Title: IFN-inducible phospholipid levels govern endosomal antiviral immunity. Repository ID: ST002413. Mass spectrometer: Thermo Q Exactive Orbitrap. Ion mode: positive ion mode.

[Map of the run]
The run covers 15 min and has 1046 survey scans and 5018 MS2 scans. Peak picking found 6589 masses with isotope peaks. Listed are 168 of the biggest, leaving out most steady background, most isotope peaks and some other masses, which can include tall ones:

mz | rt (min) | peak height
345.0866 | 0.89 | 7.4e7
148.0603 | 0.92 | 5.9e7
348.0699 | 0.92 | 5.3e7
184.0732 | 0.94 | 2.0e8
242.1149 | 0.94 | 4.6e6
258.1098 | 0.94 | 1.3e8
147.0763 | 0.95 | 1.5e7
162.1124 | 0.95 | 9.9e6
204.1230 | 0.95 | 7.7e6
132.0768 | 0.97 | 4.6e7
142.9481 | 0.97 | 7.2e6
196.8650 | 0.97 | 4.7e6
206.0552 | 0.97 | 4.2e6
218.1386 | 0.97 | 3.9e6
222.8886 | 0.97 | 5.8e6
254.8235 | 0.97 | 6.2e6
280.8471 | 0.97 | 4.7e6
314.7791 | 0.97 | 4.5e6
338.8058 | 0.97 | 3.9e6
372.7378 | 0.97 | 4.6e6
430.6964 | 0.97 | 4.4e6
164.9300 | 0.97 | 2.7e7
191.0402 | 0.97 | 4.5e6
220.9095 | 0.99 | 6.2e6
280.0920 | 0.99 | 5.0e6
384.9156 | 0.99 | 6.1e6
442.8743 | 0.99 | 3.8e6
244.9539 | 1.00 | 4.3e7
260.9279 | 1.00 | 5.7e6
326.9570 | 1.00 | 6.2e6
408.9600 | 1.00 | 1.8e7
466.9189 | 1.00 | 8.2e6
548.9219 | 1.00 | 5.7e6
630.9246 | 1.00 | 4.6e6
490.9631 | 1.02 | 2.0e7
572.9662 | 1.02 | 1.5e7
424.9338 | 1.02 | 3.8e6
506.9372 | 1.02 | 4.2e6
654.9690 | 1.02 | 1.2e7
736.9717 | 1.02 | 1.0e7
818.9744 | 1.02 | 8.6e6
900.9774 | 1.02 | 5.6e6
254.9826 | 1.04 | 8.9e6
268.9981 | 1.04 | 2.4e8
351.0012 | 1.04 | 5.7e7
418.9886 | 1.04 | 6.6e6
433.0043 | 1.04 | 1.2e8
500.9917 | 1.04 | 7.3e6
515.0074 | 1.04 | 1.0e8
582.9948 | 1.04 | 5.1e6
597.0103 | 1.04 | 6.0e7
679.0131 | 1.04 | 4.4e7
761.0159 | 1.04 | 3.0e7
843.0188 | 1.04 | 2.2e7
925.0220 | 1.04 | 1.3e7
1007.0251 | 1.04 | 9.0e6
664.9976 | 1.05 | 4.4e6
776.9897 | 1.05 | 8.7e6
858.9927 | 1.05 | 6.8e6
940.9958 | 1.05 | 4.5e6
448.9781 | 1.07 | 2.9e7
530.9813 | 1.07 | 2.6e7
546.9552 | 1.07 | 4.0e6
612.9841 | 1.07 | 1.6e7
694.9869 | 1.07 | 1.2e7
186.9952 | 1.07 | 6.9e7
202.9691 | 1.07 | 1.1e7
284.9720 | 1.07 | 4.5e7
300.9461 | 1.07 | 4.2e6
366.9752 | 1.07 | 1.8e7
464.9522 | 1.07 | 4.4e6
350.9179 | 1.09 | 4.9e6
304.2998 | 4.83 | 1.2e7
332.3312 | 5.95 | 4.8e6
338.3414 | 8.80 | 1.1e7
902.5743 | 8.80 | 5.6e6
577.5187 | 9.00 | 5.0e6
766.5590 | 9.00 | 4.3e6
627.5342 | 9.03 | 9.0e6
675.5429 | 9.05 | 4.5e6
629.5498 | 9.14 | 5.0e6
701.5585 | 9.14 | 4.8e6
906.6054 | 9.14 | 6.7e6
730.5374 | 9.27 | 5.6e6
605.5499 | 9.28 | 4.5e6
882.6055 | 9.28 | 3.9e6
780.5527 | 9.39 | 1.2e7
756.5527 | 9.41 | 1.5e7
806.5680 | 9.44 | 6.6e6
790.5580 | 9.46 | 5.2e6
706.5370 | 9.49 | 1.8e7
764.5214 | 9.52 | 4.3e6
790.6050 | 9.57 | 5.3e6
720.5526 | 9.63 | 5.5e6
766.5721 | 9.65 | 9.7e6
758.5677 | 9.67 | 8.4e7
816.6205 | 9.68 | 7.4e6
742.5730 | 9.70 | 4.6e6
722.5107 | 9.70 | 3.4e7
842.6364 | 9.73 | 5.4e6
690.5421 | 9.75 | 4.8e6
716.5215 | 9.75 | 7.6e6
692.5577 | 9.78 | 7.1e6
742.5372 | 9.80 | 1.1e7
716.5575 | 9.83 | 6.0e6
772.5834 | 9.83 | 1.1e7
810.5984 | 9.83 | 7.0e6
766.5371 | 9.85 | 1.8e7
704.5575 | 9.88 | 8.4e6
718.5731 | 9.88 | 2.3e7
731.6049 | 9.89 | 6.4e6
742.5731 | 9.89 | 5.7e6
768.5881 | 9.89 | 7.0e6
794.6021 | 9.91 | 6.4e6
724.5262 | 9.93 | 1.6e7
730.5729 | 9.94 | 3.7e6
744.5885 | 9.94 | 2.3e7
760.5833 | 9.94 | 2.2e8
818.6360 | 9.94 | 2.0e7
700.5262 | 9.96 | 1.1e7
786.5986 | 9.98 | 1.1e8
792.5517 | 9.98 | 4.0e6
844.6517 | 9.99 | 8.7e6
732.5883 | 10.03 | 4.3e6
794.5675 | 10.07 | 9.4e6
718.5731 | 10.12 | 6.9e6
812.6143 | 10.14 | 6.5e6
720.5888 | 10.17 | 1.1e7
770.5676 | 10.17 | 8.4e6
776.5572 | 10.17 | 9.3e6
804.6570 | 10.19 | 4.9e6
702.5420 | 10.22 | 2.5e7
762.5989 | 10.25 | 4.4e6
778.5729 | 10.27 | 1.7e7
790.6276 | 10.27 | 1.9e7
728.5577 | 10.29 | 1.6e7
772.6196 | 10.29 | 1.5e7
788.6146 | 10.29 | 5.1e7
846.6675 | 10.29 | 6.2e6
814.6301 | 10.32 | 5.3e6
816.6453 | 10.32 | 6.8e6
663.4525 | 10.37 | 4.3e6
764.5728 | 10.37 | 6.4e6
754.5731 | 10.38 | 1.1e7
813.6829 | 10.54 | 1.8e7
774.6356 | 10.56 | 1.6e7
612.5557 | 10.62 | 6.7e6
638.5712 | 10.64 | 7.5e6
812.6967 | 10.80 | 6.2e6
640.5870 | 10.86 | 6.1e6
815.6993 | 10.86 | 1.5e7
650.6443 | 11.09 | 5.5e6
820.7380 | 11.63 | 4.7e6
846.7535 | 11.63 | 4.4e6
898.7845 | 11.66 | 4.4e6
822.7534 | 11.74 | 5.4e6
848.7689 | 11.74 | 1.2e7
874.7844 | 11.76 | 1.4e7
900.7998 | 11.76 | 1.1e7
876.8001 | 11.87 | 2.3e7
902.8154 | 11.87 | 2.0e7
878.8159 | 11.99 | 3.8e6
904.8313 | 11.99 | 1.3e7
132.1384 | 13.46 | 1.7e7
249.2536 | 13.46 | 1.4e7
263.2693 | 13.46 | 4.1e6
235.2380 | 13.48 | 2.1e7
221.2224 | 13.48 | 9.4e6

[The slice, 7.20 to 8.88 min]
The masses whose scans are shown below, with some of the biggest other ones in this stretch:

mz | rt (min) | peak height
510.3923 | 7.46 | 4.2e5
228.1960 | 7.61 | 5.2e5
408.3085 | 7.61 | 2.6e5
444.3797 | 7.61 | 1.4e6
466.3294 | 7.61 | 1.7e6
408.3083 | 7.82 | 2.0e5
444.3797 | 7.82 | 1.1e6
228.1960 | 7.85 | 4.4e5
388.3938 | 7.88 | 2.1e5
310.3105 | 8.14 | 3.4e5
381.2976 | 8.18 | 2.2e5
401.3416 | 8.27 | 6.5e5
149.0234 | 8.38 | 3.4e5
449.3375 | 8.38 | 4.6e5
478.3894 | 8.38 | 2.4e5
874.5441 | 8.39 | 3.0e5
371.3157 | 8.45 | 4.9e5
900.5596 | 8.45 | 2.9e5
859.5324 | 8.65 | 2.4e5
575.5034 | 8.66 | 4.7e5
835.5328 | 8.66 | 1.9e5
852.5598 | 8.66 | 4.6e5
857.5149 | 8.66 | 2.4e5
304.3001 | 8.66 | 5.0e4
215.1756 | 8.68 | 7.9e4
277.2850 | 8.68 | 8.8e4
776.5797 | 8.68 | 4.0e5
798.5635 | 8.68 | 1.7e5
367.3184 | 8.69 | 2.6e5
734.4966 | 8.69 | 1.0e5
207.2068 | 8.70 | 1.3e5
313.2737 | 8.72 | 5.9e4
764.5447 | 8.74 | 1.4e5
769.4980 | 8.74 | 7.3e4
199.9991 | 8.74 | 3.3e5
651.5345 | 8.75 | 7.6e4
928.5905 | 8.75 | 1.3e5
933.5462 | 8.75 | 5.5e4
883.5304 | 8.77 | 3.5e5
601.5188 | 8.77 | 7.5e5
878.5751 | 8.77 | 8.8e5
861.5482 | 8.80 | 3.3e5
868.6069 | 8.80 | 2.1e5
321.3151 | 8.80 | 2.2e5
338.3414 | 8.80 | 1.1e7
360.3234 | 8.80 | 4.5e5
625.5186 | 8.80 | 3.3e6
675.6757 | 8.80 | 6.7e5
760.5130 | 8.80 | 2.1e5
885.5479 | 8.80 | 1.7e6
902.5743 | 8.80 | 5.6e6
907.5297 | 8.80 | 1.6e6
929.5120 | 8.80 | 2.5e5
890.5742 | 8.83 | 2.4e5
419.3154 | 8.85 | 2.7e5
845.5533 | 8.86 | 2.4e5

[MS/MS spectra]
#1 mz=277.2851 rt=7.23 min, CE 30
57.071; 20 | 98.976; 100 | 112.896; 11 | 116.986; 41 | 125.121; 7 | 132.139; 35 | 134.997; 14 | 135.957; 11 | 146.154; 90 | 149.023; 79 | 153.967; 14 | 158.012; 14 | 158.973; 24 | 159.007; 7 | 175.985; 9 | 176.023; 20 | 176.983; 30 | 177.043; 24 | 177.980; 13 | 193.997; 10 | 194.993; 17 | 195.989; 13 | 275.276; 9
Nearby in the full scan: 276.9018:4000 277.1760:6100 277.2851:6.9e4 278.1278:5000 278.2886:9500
By mass alone: 146.154 C8H20NO+, 132.139 C7H18NO+, 57.071 C4H9+.

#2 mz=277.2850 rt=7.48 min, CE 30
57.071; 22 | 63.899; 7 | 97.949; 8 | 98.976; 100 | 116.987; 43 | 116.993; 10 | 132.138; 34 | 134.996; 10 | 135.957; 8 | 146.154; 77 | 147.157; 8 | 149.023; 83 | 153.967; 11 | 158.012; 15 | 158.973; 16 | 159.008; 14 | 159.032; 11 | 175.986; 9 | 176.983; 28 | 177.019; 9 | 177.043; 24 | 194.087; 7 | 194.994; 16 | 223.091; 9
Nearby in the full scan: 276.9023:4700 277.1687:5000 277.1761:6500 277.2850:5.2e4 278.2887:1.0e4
By mass alone: 146.154 C8H20NO+, 132.138 C7H18NO+, 57.071 C4H9+.

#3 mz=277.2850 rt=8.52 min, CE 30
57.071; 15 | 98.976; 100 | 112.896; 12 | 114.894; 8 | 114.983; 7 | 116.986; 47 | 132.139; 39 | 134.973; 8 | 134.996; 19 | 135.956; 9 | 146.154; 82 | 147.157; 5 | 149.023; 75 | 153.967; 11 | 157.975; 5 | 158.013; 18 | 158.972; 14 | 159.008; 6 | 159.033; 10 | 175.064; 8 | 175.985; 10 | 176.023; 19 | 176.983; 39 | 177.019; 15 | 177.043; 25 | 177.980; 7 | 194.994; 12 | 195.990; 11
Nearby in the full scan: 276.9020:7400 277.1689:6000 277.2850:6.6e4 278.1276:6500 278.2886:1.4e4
By mass alone: 146.154 C8H20NO+, 132.139 C7H18NO+, 57.071 C4H9+.

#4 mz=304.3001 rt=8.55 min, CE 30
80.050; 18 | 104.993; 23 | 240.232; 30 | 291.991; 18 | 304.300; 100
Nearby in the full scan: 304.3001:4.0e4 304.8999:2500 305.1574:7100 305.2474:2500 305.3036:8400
Best ion formula, uncertain: C21H38N+.

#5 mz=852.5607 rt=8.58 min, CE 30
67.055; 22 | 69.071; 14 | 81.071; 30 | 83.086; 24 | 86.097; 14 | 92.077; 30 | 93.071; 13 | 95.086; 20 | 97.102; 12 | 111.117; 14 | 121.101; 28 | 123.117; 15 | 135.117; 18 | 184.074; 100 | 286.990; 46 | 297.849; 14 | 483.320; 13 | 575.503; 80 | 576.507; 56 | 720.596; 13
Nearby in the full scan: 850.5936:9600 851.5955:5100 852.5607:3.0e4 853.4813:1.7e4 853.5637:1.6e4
Composition C43H83NO13P+; not identified further. Confidence 0.92.
Peak formulas, by exact mass:
- 720.596 C40H83NO7P+
- 575.503 C37H67O4+
- 483.320 C23H47O10+
- 184.074 C5H15NO4P+
- 135.117 C10H15+
- 123.117 C9H15+
- 121.101 C9H13+
- 111.117 C8H15+
- 97.102 C7H13+
- 95.086 C7H11+
- 93.071 C7H9+
- 83.086 C6H11+
- 81.071 C6H9+
- 69.071 C5H9+
- 67.055 C5H7+

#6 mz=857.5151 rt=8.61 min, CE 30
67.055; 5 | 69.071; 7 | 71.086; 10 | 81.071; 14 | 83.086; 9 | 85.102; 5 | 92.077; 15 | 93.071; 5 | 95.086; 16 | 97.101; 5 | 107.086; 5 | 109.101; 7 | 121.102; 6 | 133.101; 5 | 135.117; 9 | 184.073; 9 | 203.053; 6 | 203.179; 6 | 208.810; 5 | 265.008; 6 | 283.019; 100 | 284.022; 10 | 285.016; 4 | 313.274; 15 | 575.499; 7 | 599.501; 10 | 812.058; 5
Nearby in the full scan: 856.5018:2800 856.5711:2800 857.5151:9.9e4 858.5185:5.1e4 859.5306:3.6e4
Appears at about the same time as scan 5, and the two masses fit one molecule, C43H79O13P, as [M+NH4]+ there and [M+Na]+ here. So this ion is probably C43H79NaO13P+.

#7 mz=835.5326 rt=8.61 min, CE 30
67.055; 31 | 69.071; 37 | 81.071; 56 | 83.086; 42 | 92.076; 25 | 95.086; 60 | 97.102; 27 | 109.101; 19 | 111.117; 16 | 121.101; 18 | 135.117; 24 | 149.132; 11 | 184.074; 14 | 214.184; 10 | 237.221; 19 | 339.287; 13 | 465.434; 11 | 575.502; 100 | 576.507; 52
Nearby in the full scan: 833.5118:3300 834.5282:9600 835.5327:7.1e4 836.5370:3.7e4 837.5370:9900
Comes out with scan 5, and together they fit one molecule, C43H79O13P, as [M+NH4]+ there and [M+H]+ here. That would make the ion C43H80O13P+.
Peak formulas, by exact mass:
- 465.434 C30H57O3+
- 237.221 C16H29O+
- 149.132 C11H17+
- 135.117 C10H15+
- 121.101 C9H13+
- 111.117 C8H15+
- 109.101 C8H13+
- 97.102 C7H13+
- 95.086 C7H11+
- 83.086 C6H11+
- 81.071 C6H9+
- 69.071 C5H9+
- 67.055 C5H7+

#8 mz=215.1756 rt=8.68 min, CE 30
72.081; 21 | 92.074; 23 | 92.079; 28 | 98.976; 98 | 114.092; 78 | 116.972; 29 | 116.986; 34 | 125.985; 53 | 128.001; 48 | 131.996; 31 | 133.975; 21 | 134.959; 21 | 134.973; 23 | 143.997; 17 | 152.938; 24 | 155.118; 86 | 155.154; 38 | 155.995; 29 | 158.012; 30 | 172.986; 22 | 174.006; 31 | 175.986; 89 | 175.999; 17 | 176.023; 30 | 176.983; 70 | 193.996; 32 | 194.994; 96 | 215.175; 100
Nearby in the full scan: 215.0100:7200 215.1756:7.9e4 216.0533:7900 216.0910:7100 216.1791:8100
Best ion formula, uncertain: C11H23N2O2+. The call may need more than this one scan. Much of the strong signal is not assigned to this ion.

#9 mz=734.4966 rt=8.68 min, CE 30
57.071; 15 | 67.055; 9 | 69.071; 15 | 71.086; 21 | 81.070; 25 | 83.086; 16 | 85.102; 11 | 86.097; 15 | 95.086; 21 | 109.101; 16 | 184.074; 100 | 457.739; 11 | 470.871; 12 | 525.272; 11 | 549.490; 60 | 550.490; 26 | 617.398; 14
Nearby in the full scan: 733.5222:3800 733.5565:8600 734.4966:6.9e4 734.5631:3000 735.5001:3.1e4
Fragments are those of a phosphatidylserine. Mass fits PS 32:1, C38H72NO10P, as [M+H]+.
Peak formulas, by exact mass:
- 617.398 C36H58O6P+
- 549.490 C35H65O4+
- 109.101 C8H13+
- 95.086 C7H11+
- 85.102 C6H13+
- 83.086 C6H11+
- 81.070 C6H9+
- 71.086 C5H11+
- 69.071 C5H9+
- 67.055 C5H7+
- 57.071 C4H9+

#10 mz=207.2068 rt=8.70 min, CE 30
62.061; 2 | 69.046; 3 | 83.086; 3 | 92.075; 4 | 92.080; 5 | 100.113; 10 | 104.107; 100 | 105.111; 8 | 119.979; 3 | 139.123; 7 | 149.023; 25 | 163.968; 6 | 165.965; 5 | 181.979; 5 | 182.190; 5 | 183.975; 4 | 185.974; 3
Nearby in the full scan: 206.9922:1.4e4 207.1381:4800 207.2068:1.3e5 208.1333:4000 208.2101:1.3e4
Possibly a dimer of the ion at 104.107. By mass alone: 104.107 C5H14NO+. Commonly read as 104.107 (choline), though other structures fit.

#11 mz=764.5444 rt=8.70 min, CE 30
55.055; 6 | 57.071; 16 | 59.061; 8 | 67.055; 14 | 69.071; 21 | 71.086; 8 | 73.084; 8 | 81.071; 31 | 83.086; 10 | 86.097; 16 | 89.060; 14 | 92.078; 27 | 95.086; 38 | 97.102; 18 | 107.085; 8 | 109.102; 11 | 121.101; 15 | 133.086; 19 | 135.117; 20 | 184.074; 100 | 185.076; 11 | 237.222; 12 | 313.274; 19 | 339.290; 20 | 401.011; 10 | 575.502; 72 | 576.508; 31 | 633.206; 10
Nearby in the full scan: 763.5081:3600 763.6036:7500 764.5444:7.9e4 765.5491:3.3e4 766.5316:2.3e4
Best ion formula, uncertain: C40H79NO10P+. Confidence 0.75.
Peak formulas, by exact mass:
- 339.290 C21H39O3+
- 313.274 C19H37O3+
- 237.222 C16H29O+
- 184.074 C5H15NO4P+
- 135.117 C10H15+
- 121.101 C9H13+
- 109.102 C8H13+
- 107.085 C8H11+
- 97.102 C7H13+
- 95.086 C7H11+
- 83.086 C6H11+
- 81.071 C6H9+
- 71.086 C5H11+
- 69.071 C5H9+
- 67.055 C5H7+
- 57.071 C4H9+
- 55.055 C4H7+

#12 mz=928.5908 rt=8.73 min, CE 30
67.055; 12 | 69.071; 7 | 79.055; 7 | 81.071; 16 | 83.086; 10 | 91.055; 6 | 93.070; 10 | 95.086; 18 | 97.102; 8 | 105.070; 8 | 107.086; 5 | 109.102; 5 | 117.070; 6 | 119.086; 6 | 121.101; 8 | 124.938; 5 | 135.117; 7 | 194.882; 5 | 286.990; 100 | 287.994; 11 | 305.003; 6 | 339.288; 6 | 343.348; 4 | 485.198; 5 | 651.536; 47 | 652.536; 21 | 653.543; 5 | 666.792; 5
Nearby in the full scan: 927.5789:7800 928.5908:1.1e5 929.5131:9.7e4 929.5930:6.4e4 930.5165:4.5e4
Fragments are those of a phosphatidylinositol. Mass fits PI 40:6, C49H83O13P, as [M+NH4]+.
Peak formulas, by exact mass:
- 485.198 C30H29O6+
- 135.117 C10H15+
- 121.101 C9H13+
- 119.086 C9H11+
- 117.070 C9H9+
- 109.102 C8H13+
- 107.086 C8H11+
- 105.070 C8H9+
- 97.102 C7H13+
- 95.086 C7H11+
- 93.070 C7H9+
- 91.055 C7H7+
- 83.086 C6H11+
- 81.071 C6H9+
- 79.055 C6H7+
- 69.071 C5H9+
- 67.055 C5H7+

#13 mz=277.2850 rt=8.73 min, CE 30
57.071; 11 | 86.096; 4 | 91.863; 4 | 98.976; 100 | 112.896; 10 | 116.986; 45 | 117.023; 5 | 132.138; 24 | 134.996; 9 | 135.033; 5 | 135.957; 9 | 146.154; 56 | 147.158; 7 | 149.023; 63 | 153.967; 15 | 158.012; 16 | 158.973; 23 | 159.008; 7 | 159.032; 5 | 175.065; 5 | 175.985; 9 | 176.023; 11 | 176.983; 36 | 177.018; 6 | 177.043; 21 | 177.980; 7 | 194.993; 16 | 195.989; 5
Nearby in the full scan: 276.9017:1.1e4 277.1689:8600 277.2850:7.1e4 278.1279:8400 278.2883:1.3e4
By mass alone: 146.154 C8H20NO+, 132.138 C7H18NO+, 57.071 C4H9+.

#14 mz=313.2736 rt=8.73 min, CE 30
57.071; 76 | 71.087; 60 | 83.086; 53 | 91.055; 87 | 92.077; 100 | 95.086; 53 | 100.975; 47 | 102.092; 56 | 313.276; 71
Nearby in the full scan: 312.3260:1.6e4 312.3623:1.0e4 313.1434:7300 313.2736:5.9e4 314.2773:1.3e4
Best ion formula, uncertain: C19H37O3+. Confidence 0.79.
Ranked candidates for C19H36O3 [M+H]+:
- Octadecanoic acid, 8-oxo-, methyl ester, CCCCCCCCCCC(=O)CCCCCCC(=O)OC 14%
- not listed 86%
Peak formulas, by exact mass:
- 313.276 precursor
- 95.086 C7H11+
- 91.055 C7H7+
- 83.086 C6H11+
- 71.087 C5H11+
- 57.071 C4H9+

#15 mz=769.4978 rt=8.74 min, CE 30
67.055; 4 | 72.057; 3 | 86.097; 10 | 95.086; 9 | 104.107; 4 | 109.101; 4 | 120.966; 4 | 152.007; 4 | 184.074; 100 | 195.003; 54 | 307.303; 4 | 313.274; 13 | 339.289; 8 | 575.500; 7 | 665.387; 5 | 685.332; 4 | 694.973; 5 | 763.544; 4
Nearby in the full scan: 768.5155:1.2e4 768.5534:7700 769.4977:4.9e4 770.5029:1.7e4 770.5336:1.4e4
By mass alone: 95.086 C7H11+, 86.097 C5H12N+.

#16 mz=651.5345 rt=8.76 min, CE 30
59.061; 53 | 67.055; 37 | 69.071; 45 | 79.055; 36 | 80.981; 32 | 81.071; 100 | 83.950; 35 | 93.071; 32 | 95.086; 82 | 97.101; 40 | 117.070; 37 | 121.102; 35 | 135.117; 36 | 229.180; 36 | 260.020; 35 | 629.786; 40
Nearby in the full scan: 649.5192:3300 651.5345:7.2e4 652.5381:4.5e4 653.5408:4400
Elutes with scan 12, which has this ion among its fragments, so it may be a piece broken off in the ion source. From this scan alone: Best ion formula, uncertain: C43H71O4+.
Peak formulas, by exact mass:
- 229.180 C13H25O3+
- 135.117 C10H15+
- 121.102 C9H13+
- 117.070 C9H9+
- 97.101 C7H13+
- 95.086 C7H11+
- 93.071 C7H9+
- 81.071 C6H9+
- 79.055 C6H7+
- 69.071 C5H9+
- 67.055 C5H7+

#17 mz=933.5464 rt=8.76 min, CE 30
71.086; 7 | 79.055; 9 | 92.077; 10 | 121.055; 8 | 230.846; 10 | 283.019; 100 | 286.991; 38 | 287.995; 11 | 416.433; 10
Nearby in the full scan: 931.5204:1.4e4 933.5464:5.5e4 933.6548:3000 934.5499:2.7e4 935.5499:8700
Appears at about the same time as scan 12, and the two masses fit one molecule, C49H83O13P, as [M+NH4]+ there and [M+Na]+ here. Probably PI 40:6, C49H83O13P, as [M+Na]+. Confidence 0.82.
Peak formulas, by exact mass:
- 283.019 C6H13NaO9P+
- 79.055 C6H7+
- 71.086 C5H11+

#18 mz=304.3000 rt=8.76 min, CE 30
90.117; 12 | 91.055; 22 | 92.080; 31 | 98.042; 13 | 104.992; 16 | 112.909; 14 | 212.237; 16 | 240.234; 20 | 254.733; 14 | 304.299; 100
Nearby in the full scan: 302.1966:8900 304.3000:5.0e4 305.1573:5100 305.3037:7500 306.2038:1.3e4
Best ion formula, uncertain: C21H38N+.

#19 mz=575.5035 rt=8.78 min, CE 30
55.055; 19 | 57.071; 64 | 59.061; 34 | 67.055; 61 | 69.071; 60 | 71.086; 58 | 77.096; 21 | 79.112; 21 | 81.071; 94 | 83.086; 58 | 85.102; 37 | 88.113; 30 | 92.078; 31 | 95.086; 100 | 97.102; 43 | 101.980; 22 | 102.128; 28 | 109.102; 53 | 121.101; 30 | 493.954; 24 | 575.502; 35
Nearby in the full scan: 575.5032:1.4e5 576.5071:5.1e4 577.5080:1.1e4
Comes out with scan 5, whose fragments include this mass, so it may be a piece broken off in the ion source. From this scan alone: Ion C37H67O4+, likely [M+H-H2O]+ of C37H68O5; structure open. Confidence 0.87.
Peak formulas, by exact mass:
- 575.502 precursor
- 121.101 C9H13+
- 109.102 C8H13+
- 97.102 C7H13+
- 95.086 C7H11+
- 85.102 C6H13+
- 83.086 C6H11+
- 81.071 C6H9+
- 71.086 C5H11+
- 69.071 C5H9+
- 67.055 C5H7+
- 57.071 C4H9+
- 55.055 C4H7+

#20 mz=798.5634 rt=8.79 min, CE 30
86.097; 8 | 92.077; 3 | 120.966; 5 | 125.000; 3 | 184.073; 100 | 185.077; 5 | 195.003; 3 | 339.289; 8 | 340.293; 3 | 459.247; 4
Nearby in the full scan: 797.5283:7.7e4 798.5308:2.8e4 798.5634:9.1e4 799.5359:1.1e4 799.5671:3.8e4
[M+H]+ of PC 36:4;O, C44H80NO9P. Confidence 0.94.
Peak formulas, by exact mass:
- 184.073 C5H15NO4P+
- 86.097 C5H12N+

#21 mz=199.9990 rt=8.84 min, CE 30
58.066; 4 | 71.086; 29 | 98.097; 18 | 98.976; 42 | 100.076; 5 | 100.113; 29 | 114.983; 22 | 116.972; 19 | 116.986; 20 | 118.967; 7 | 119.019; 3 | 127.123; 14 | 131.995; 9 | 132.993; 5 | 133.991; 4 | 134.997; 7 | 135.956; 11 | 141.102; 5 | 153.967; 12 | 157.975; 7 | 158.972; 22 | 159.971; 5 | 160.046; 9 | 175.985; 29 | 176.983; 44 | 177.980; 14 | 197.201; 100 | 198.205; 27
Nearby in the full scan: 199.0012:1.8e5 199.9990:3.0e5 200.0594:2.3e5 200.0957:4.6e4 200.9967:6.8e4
Not annotated. The spectrum may be mixed.

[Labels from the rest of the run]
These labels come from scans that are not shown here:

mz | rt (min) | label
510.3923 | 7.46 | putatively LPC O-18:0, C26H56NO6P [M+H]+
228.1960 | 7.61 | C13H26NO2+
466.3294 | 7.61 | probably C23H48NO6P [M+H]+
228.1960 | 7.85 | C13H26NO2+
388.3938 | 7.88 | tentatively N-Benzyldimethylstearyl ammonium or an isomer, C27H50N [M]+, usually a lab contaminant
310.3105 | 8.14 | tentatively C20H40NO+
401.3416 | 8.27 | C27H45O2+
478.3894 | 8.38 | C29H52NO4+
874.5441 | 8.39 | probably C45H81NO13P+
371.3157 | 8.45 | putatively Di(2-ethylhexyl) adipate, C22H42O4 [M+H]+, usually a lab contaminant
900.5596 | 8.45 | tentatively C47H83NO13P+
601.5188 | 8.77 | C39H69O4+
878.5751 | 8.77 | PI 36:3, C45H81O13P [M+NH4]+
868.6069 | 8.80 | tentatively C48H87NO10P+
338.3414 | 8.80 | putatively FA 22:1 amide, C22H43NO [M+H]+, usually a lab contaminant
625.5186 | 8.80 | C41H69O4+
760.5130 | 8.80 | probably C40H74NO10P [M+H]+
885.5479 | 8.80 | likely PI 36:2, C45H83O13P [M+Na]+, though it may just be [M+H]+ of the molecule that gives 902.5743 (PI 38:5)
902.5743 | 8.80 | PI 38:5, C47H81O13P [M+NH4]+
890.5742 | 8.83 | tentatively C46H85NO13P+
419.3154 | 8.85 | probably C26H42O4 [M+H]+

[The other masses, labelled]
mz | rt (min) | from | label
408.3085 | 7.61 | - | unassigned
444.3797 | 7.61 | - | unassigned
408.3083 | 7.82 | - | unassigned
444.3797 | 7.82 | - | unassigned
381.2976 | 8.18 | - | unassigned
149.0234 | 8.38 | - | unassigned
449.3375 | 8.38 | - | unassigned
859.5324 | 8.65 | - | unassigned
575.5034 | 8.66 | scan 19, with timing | C37H67O4+, probably an in-source fragment of the molecule that gives 852.5598 (C43H79O13P)
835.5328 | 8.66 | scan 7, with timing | probably [M+H]+ of the molecule that gives 852.5598 (C43H79O13P)
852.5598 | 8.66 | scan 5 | C43H83NO13P+, which with 835.5328, 857.5149 and 575.5034 fits [M+NH4]+ of C43H79O13P
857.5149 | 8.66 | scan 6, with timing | probably [M+Na]+ of the molecule that gives 852.5598 (C43H79O13P)
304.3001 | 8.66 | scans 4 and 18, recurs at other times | tentatively C21H38N+ (perhaps background, or a peak's tail)
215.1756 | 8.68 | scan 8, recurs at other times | tentatively C11H23N2O2+ (the spectrum may be mixed) (perhaps background, or a peak's tail)
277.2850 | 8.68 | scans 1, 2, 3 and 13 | unassigned
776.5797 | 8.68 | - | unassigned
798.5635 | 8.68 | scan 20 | PC 36:4;O, C44H80NO9P [M+H]+
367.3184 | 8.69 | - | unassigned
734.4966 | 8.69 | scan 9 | PS 32:1, C38H72NO10P [M+H]+
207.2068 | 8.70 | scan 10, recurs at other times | unassigned (perhaps background, or a peak's tail)
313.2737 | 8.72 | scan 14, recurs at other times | tentatively C19H37O3+ (perhaps background, or a peak's tail)
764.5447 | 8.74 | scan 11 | tentatively C40H79NO10P+
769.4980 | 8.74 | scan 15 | unassigned
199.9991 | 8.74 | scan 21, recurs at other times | unassigned (perhaps background, or a peak's tail)
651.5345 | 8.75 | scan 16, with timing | C43H71O4+, probably an in-source fragment of the molecule that gives 928.5905 (PI 40:6)
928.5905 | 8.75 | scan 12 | PI 40:6, C49H83O13P [M+NH4]+
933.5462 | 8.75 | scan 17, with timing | probably [M+Na]+ of the molecule that gives 928.5905 (PI 40:6)
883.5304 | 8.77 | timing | probably [M+Na]+ of the molecule that gives 878.5751 (PI 36:3)
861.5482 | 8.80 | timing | probably [M+H]+ of the molecule that gives 878.5751 (PI 36:3)
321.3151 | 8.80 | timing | probably [M+H-NH3]+ of the molecule that gives 338.3414 (putatively FA 22:1 amide), usually a lab contaminant
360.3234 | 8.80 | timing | probably [M+Na]+ of the molecule that gives 338.3414 (putatively FA 22:1 amide), usually a lab contaminant
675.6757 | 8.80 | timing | probably [2M+H]+ of the molecule that gives 338.3414 (putatively FA 22:1 amide), usually a lab contaminant
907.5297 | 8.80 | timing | probably [M+Na]+ of the molecule that gives 902.5743 (PI 38:5)
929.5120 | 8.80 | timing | probably [M+2Na-H]+ of the molecule that gives 902.5743 (PI 38:5)
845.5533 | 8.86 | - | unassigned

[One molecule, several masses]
- At 8.66 min, 4 masses probably come from one molecule, C43H79O13P: 852.5598 [M+NH4]+, 835.5328 [M+H]+, 857.5149 [M+Na]+ and 575.5034 fragment.
- At 8.75 min, 3 masses probably come from one molecule, PI 40:6 (C49H83O13P): 928.5905 [M+NH4]+, 933.5462 [M+Na]+ and 651.5345 fragment.
- At 8.77 min, 3 masses probably come from one molecule, PI 36:3 (C45H81O13P): 878.5751 [M+NH4]+, 861.5482 [M+H]+ and 883.5304 [M+Na]+.
- At 8.80 min, 4 masses probably come from one molecule, putatively FA 22:1 amide (C22H43NO), usually a lab contaminant: 338.3414 [M+H]+, 360.3234 [M+Na]+, 675.6757 [2M+H]+ and 321.3151 [M+H-NH3]+.
- At 8.80 min, 3 masses probably come from one molecule, PI 38:5 (C47H81O13P): 902.5743 [M+NH4]+, 907.5297 [M+Na]+ and 929.5120 [M+2Na-H]+.